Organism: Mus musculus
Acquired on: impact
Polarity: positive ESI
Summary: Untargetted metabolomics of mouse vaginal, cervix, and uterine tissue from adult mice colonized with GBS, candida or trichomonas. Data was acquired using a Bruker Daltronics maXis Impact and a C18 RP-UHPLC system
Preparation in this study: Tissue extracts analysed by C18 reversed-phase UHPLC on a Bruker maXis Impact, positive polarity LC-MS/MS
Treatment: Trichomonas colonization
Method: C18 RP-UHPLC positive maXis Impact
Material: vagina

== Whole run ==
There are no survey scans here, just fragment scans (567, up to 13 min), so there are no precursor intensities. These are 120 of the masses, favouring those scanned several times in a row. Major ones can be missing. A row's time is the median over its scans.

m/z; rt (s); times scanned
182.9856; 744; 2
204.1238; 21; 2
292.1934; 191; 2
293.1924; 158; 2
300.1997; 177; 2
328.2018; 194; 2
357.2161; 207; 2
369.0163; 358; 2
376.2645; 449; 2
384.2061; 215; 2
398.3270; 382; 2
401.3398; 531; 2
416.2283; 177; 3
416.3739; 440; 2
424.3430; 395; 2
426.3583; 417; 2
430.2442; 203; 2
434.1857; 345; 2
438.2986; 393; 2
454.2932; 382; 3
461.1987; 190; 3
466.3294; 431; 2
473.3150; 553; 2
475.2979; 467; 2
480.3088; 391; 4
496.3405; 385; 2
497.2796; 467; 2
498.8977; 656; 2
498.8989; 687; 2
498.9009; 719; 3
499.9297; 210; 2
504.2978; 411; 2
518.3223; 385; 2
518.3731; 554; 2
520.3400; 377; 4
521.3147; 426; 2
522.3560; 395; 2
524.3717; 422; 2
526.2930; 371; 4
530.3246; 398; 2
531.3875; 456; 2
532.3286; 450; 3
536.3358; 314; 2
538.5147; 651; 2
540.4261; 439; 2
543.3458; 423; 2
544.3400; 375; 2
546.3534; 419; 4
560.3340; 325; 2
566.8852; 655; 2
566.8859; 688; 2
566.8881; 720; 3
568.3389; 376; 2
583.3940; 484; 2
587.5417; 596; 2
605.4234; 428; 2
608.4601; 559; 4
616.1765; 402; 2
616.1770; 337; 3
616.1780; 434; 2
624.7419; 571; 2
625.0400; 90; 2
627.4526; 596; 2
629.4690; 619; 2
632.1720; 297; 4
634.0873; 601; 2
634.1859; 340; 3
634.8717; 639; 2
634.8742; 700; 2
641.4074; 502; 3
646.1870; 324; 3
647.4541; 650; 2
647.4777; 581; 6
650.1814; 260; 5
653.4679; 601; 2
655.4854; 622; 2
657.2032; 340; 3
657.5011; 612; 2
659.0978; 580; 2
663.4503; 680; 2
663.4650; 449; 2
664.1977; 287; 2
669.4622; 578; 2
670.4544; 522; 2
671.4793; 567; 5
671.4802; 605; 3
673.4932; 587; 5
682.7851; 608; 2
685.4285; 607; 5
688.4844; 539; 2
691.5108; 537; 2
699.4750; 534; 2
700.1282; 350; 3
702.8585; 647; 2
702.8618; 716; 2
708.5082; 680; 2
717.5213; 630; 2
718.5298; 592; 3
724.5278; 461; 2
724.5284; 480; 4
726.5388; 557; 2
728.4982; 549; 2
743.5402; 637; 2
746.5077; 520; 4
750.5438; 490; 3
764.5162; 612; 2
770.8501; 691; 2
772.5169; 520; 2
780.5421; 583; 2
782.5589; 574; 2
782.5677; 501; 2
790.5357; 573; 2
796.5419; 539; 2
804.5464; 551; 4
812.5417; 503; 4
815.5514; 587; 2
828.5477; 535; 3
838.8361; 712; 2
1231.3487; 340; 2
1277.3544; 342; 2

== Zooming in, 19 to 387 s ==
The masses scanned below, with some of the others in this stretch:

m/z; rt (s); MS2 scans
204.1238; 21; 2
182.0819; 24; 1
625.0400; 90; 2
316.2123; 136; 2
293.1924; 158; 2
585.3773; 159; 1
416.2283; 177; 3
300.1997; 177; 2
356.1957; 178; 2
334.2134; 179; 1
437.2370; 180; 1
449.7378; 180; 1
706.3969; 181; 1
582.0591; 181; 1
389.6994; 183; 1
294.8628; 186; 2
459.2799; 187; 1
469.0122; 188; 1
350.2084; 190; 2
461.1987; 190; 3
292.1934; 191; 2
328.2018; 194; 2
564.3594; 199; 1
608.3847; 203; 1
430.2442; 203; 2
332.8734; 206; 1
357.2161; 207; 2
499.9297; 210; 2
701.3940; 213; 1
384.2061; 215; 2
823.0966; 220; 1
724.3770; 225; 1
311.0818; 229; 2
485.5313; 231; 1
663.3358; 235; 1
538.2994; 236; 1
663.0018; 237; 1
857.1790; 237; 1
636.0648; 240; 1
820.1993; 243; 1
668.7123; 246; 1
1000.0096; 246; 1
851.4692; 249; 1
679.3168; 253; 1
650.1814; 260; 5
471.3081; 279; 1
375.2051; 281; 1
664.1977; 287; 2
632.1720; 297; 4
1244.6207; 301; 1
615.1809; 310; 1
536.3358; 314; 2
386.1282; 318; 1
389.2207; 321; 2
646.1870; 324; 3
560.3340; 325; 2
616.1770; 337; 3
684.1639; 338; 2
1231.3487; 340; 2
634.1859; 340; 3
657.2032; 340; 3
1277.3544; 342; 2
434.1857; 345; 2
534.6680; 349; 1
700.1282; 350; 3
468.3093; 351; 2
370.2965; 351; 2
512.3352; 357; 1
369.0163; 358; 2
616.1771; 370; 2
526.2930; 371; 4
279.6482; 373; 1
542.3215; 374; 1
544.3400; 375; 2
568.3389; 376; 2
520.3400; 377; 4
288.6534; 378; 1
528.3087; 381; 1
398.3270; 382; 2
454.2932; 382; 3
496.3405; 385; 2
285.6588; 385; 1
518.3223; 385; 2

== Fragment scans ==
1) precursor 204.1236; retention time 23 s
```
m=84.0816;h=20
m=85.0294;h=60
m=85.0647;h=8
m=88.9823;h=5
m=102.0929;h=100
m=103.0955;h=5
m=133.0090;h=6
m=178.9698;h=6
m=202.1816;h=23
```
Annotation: Tentatively Acetylcarnitine, CC(=O)OC(CC(=O)O)C[N+](C)(C)C or a related isomer (C9H18NO4, [M]+). Estimated probability 0.62.
Assigned peaks:
  102.0929 C5H12NO+
  85.0647 C5H9O+
  85.0294 C4H5O2+
  84.0816 C5H10N+

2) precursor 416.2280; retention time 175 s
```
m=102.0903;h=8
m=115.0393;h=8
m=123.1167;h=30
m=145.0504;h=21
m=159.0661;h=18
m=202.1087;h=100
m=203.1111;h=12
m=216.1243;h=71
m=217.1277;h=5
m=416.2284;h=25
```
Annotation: C20H34NO8+; most likely C20H33NO8 as [M+H]+. No structure assigned. Estimated probability 0.95.
Assigned peaks:
  416.2284 precursor
  216.1243 C10H18NO4+
  202.1087 C9H16NO4+
  159.0661 C7H11O4+
  145.0504 C6H9O4+
  123.1167 C9H15+
  115.0393 C5H7O3+

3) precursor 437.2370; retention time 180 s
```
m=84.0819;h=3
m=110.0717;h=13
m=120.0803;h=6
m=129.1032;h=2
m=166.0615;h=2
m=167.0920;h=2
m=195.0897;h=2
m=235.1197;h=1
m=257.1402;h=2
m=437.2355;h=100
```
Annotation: Fragments with one fitting formula: 129.1032 C6H13N2O+, 84.0819 C5H10N+. Possible markers: 84.0819 (lysine or pipecolate immonium).

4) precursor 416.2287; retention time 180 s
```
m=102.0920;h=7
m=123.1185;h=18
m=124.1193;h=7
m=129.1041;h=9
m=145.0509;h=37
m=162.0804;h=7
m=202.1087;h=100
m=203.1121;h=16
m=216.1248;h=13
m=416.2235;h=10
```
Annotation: C20H34NO8+; most likely C20H33NO8 as [M+H]+. No structure assigned. Estimated probability 0.92.
Assigned peaks:
  216.1248 C10H18NO4+
  202.1087 C9H16NO4+
  145.0509 C6H9O4+
  123.1185 C9H15+
  102.0920 C5H12NO+
Chance of each structure for C20H33NO8 [M+H]+:
  0.21 COC(=O)CCC(=O)OC1CC(C)(C)N(CCOC(=O)CCC(=O)O)C(C)(C)C1 (in silico)
  0.79 other

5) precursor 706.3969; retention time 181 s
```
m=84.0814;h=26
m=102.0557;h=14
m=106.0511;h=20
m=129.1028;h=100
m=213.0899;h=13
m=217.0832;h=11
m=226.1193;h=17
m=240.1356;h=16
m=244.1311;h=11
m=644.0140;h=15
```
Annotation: Fragments with one fitting formula: 106.0511 C3H8NO3+, 102.0557 C4H8NO2+, 84.0814 C5H10N+. Possible markers: 84.0814 (lysine or pipecolate immonium).

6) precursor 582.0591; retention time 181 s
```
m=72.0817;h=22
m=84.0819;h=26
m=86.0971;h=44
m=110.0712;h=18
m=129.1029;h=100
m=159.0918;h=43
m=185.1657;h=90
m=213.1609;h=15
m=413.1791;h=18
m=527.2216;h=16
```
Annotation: Fragments with one fitting formula: 159.0918 C10H11N2+, 110.0712 C5H8N3+, 86.0971 C5H12N+, 84.0819 C5H10N+, 72.0817 C4H10N+. Possible markers: 159.0918 (tryptophan immonium), 110.0712 (histidine immonium), 86.0971 (leucine or isoleucine immonium).

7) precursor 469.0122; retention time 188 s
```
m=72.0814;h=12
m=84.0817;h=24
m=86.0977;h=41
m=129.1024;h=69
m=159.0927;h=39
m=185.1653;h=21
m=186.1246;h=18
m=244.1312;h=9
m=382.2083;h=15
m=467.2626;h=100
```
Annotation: Fragments with one fitting formula: 86.0977 C5H12N+, 84.0817 C5H10N+, 72.0814 C4H10N+. Possible markers: 86.0977 (leucine or isoleucine immonium), 84.0817 (lysine or pipecolate immonium).

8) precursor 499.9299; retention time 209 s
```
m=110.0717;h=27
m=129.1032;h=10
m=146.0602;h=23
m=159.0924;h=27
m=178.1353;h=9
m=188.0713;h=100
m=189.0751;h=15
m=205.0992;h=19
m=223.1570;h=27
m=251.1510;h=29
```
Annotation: Fragments with one fitting formula: 159.0924 C10H11N2+, 129.1032 C6H13N2O+. Possible markers: 159.0924 (tryptophan immonium).

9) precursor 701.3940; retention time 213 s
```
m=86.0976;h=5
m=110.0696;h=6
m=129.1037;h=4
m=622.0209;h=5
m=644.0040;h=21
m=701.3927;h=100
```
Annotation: Fragments with one fitting formula: 129.1037 C6H13N2O+, 86.0976 C5H12N+. Possible markers: 86.0976 (leucine or isoleucine immonium).

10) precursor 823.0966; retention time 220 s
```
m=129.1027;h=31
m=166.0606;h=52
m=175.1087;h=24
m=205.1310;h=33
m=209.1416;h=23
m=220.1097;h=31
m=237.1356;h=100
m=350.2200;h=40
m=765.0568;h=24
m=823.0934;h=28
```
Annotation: Unassigned.

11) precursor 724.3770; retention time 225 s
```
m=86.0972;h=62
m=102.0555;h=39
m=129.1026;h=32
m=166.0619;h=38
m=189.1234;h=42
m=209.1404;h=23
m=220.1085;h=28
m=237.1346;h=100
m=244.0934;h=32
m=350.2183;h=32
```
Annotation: Fragments with one fitting formula: 102.0555 C4H8NO2+, 86.0972 C5H12N+. Possible markers: 86.0972 (leucine or isoleucine immonium).

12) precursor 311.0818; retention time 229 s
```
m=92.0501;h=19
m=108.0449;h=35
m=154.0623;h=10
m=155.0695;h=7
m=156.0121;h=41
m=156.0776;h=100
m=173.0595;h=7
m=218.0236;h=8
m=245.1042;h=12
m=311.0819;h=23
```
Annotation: Composition C12H15N4O4S+; not identified further. Estimated probability 1.00. Likely class: Benzene and substituted derivatives.
Assigned peaks:
  311.0819 precursor
  245.1042 C12H13N4O2+
  218.0236 C6H8N3O4S+
  156.0776 C6H10N3O2+
  156.0121 C6H6NO2S+
  154.0623 C6H8N3O2+
  108.0449 C6H6NO+
  92.0501 C6H6N+

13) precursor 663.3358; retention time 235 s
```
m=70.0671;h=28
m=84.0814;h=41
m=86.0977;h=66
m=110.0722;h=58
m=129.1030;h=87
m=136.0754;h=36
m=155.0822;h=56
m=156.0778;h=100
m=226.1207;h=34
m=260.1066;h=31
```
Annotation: Fragments with one fitting formula: 86.0977 C5H12N+, 84.0814 C5H10N+. Possible markers: 86.0977 (leucine or isoleucine immonium), 84.0814 (lysine or pipecolate immonium).

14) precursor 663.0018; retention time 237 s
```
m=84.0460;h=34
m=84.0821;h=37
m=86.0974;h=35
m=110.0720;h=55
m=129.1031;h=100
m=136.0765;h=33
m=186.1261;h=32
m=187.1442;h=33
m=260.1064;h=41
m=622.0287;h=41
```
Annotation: Fragments with one fitting formula: 86.0974 C5H12N+, 84.0821 C5H10N+. Possible markers: 86.0974 (leucine or isoleucine immonium), 84.0821 (lysine or pipecolate immonium).

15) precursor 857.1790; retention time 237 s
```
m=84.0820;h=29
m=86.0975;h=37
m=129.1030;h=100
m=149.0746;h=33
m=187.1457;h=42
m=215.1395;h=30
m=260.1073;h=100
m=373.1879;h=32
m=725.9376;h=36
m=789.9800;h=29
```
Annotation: Fragments with one fitting formula: 86.0975 C5H12N+, 84.0820 C5H10N+. Possible markers: 86.0975 (leucine or isoleucine immonium), 84.0820 (lysine or pipecolate immonium).

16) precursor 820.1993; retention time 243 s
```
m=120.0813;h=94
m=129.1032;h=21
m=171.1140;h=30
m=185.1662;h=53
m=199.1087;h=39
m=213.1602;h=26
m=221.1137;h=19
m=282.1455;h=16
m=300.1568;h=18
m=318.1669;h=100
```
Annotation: Fragments with one fitting formula: 129.1032 C6H13N2O+, 120.0813 C8H10N+. Possible markers: 120.0813 (phenylalanine immonium).

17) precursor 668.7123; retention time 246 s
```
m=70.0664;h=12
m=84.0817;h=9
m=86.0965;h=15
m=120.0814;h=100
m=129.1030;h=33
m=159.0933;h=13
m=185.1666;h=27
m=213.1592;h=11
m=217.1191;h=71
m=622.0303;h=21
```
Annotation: Fragments with one fitting formula: 120.0814 C8H10N+, 86.0965 C5H12N+, 84.0817 C5H10N+, 70.0664 C4H8N+. Possible markers: 120.0814 (phenylalanine immonium).

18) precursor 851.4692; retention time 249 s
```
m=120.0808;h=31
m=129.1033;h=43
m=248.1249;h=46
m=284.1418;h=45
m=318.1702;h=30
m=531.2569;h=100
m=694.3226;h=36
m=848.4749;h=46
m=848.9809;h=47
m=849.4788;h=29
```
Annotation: Fragments with one fitting formula: 129.1033 C6H13N2O+, 120.0808 C8H10N+. Possible markers: 120.0808 (phenylalanine immonium).

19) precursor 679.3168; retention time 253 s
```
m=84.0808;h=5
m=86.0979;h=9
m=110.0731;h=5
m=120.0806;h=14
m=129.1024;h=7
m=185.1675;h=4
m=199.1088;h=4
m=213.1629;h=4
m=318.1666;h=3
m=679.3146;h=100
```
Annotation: Fragments with one fitting formula: 120.0806 C8H10N+, 86.0979 C5H12N+, 84.0808 C5H10N+. Possible markers: 120.0806 (phenylalanine immonium), 86.0979 (leucine or isoleucine immonium), 84.0808 (lysine or pipecolate immonium).

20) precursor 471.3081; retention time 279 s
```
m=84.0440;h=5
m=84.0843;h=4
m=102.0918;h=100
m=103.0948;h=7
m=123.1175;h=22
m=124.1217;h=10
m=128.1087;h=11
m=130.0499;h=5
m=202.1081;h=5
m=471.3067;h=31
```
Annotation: C24H43N2O7+; most likely C24H42N2O7 as [M+H]+. No structure assigned. Estimated probability 0.78.
Assigned peaks:
  471.3067 precursor
  202.1081 C9H16NO4+
  130.0499 C5H8NO3+
  128.1087 C7H14NO+
  123.1175 C9H15+
  102.0918 C5H12NO+
  84.0440 C4H6NO+

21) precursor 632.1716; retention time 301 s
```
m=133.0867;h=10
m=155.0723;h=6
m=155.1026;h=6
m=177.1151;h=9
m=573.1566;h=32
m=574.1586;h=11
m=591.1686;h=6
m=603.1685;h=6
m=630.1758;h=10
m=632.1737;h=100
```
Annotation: No annotation.

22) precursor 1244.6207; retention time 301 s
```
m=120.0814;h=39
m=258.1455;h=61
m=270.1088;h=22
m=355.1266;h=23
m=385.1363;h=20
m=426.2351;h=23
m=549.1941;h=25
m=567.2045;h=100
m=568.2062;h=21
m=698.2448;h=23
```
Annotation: Fragments with one fitting formula: 120.0814 C8H10N+. Possible markers: 120.0814 (phenylalanine immonium).

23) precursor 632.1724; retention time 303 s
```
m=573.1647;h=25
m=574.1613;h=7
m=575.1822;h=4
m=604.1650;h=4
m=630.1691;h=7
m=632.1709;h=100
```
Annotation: C27H25F3N7O8+ fits the precursor's mass; [M+H]+ of C27H24F3N7O8. Structure not assigned.
Assigned peaks:
  574.1613 C25H24F2N6O8+•

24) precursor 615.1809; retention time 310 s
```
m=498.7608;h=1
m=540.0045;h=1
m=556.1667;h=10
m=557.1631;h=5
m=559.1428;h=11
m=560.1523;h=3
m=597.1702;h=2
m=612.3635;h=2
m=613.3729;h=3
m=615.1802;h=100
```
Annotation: Losses from the precursor: H2O to 597.1702. Tentative formulas, best first: C27H30F3N2O11+ 0.75. If right, neutral C27H29F3N2O11, [M+H]+. Assuming C27H30F3N2O11+: assigned ions: 597.1702 C27H28F3N2O10+, 559.1428 C25H26F3O11+, 556.1667 C25H28F2NO11+.

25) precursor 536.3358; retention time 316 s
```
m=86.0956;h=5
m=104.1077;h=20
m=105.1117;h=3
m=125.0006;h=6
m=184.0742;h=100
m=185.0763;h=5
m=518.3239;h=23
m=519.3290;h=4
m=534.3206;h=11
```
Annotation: C26H51NO8P+; most likely C26H50NO8P as [M+H]+. No structure assigned. Estimated probability 0.79.
Assigned peaks:
  518.3239 C26H49NO7P+
  184.0742 C5H15NO4P+
  125.0006 C2H6O4P+
  104.1077 C5H14NO+

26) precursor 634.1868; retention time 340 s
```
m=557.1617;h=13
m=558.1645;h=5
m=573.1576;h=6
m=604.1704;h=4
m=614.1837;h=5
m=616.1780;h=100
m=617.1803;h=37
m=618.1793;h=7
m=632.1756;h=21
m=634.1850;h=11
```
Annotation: Ion C31H27F3N7O3S+; neutral C31H26F3N7O3S, RDBE 21; structure open.
Assigned peaks:
  634.1850 precursor
  616.1780 C31H25F3N7O2S+
  614.1837 C31H26F2N7O3S+

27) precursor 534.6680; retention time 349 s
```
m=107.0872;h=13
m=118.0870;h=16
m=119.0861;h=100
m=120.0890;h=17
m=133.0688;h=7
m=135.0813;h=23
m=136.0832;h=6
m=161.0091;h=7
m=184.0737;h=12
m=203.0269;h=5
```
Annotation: Fragments with one fitting formula: 119.0861 C9H11+, 118.0870 C5H12NO2+.

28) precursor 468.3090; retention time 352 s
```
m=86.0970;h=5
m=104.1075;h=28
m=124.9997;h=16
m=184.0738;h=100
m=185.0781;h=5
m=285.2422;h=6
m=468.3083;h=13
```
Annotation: LPC 14:0, C22H46NO7P, [M+H]+; lysophosphatidylcholine by its class-specific fragments.
Assigned peaks:
  468.3083 precursor
  285.2422 C17H33O3+
  184.0738 C5H15NO4P+
  124.9997 C2H6O4P+
  104.1075 C5H14NO+
  86.0970 C5H12N+

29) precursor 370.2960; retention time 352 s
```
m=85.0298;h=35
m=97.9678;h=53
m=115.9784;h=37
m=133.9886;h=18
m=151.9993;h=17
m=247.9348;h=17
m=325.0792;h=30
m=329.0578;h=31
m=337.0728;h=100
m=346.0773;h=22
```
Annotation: Composition C21H40NO4+; not identified further. Much of the strong signal is not assigned to this ion.

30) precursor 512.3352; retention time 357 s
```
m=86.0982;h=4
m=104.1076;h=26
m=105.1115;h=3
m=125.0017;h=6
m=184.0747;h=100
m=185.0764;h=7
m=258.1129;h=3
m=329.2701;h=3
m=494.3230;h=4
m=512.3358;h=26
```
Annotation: A weak lead: LPC 16:0;O, C24H50NO8P, [M+H]+. Estimated probability 0.98.
Assigned peaks:
  512.3358 precursor
  184.0747 C5H15NO4P+
  104.1076 C5H14NO+

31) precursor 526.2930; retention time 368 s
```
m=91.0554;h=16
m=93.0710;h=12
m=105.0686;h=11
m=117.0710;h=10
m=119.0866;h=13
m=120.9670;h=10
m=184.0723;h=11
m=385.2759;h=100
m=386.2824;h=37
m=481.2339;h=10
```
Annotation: Composition C27H45NO7P+; not identified further. Estimated probability 1.00.
Assigned peaks:
  386.2824 C21H41NO3P+
  385.2759 C25H37O3+
  119.0866 C9H11+
  117.0710 C9H9+
  93.0710 C7H9+
  91.0554 C7H7+

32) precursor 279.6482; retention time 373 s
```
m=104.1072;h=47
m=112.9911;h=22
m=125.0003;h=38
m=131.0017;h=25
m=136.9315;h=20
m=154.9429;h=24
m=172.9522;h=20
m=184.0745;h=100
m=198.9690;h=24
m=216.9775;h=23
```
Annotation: No annotation.

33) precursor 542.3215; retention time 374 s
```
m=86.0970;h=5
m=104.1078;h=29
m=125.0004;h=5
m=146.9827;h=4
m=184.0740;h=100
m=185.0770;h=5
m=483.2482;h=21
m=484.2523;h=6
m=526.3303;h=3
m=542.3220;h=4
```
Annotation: Ion formula probably C26H50NNaO7P+. Estimated probability 0.87. Likely class: Glycerophospholipids.
Assigned peaks:
  542.3220 precursor
  483.2482 C23H41NaO7P+
  104.1078 C5H14NO+
  86.0970 C5H12N+

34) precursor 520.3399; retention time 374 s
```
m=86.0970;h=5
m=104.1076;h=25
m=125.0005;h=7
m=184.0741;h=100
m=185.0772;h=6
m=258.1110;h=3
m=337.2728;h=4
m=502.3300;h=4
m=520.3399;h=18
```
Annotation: [M+H]+ of LPC 18:2, C26H50NO7P (rule-based lipid annotation).
Assigned peaks:
  520.3399 precursor
  184.0741 C5H15NO4P+
  125.0005 C2H6O4P+
  104.1076 C5H14NO+
  86.0970 C5H12N+

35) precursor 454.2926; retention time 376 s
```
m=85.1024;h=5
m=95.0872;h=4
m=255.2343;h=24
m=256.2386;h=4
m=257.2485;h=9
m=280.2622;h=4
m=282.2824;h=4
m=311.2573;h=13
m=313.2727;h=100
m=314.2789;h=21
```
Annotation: LPE 16:0, C21H44NO7P, [M+H]+; lysophosphatidylethanolamine by its class-specific fragments.
Assigned peaks:
  282.2824 C18H36NO+
  257.2485 C16H33O2+
  255.2343 C16H31O2+
  85.1024 C6H13+

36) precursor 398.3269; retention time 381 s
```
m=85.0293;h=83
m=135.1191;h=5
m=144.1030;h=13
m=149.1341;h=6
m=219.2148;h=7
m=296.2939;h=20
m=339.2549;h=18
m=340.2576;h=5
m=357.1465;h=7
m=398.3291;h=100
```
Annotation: Lipid: CAR 16:1 (C23H43NO4, [M+H]+).
Assigned peaks:
  398.3291 precursor
  339.2549 C20H35O4+
  149.1341 C11H17+
  144.1030 C7H14NO2+
  85.0293 C4H5O2+

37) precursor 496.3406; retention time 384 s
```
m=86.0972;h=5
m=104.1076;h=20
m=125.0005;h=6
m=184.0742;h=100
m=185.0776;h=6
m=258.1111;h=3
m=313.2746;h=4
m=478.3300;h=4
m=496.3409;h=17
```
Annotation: LPC 16:0, C24H50NO7P, [M+H]+; lysophosphatidylcholine by its class-specific fragments. The spectrum gives chain length, not branching or attachment site.
Assigned peaks:
  496.3409 precursor
  313.2746 C19H37O3+
  184.0742 C5H15NO4P+
  125.0005 C2H6O4P+
  104.1076 C5H14NO+
  86.0972 C5H12N+

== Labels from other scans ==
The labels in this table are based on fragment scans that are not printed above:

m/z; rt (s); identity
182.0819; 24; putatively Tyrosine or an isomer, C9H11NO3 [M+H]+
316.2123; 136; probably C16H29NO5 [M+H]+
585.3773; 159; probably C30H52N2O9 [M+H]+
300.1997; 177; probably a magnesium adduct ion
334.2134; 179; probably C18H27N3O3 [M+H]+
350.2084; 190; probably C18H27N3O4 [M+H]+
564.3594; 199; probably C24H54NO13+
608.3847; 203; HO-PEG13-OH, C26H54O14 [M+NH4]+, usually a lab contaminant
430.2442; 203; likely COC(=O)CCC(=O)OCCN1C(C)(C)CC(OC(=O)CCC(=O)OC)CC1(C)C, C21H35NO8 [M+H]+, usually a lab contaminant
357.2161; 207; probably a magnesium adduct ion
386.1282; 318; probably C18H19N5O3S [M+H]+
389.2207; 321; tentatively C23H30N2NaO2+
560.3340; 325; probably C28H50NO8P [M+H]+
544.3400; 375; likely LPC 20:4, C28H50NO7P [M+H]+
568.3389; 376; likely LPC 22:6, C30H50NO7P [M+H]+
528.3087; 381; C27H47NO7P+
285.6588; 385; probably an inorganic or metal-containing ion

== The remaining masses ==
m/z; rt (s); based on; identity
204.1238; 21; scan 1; tentatively Acetylcarnitine or an isomer, C9H18NO4 [M]+
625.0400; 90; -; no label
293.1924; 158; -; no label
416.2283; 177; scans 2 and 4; probably C20H33NO8 [M+H]+
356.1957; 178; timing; probably [M+Na]+ of the molecule that gives 334.2134 (C18H27N3O3)
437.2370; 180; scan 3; no label
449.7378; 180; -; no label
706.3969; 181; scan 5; no label
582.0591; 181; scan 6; no label
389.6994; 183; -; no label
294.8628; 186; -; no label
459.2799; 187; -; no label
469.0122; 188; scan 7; no label
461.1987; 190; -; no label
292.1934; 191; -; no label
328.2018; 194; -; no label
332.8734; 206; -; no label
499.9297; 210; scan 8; no label
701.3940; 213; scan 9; no label
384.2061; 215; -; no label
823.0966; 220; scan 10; no label
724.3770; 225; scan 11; no label
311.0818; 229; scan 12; C12H15N4O4S+
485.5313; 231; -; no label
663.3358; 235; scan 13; no label
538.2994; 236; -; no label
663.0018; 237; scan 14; no label
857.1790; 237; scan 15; no label
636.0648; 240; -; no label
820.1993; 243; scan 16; no label
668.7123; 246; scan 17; no label
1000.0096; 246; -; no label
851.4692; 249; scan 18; no label
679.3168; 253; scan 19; no label
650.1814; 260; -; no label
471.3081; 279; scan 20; probably C24H42N2O7 [M+H]+
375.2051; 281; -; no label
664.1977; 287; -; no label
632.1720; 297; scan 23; probably C27H24F3N7O8 [M+H]+
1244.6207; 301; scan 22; no label
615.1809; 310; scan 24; no label
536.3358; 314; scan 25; probably C26H50NO8P [M+H]+
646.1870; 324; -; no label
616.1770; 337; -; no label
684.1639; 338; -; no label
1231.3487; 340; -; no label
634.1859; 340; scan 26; C31H27F3N7O3S+
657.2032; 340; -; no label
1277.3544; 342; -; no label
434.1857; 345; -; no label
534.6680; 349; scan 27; no label
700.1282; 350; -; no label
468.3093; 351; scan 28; LPC 14:0, C22H46NO7P [M+H]+
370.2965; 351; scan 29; probably C21H40NO4+ (the spectrum may be mixed)
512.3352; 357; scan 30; tentatively LPC 16:0;O, C24H50NO8P [M+H]+
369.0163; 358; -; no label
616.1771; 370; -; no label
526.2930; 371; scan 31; C27H45NO7P+
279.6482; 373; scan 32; no label
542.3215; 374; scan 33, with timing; probably [M+Na]+ of the molecule that gives 520.3400 (LPC 18:2)
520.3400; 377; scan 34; LPC 18:2, C26H50NO7P [M+H]+
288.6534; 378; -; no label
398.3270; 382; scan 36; CAR 16:1, C23H43NO4 [M+H]+
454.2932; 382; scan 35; LPE 16:0, C21H44NO7P [M+H]+
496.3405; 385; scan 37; LPC 16:0, C24H50NO7P [M+H]+
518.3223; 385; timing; probably [M+Na]+ of the molecule that gives 496.3405 (LPC 16:0)

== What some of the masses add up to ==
- At 179 s, 2 masses probably come from one molecule, C18H27N3O3: 334.2134 [M+H]+ and 356.1957 [M+Na]+.
- At 377 s, 2 masses probably come from one molecule, LPC 18:2 (C26H50NO7P): 520.3400 [M+H]+ and 542.3215 [M+Na]+.
- At 385 s, 2 masses probably come from one molecule, LPC 16:0 (C24H50NO7P): 496.3405 [M+H]+ and 518.3223 [M+Na]+.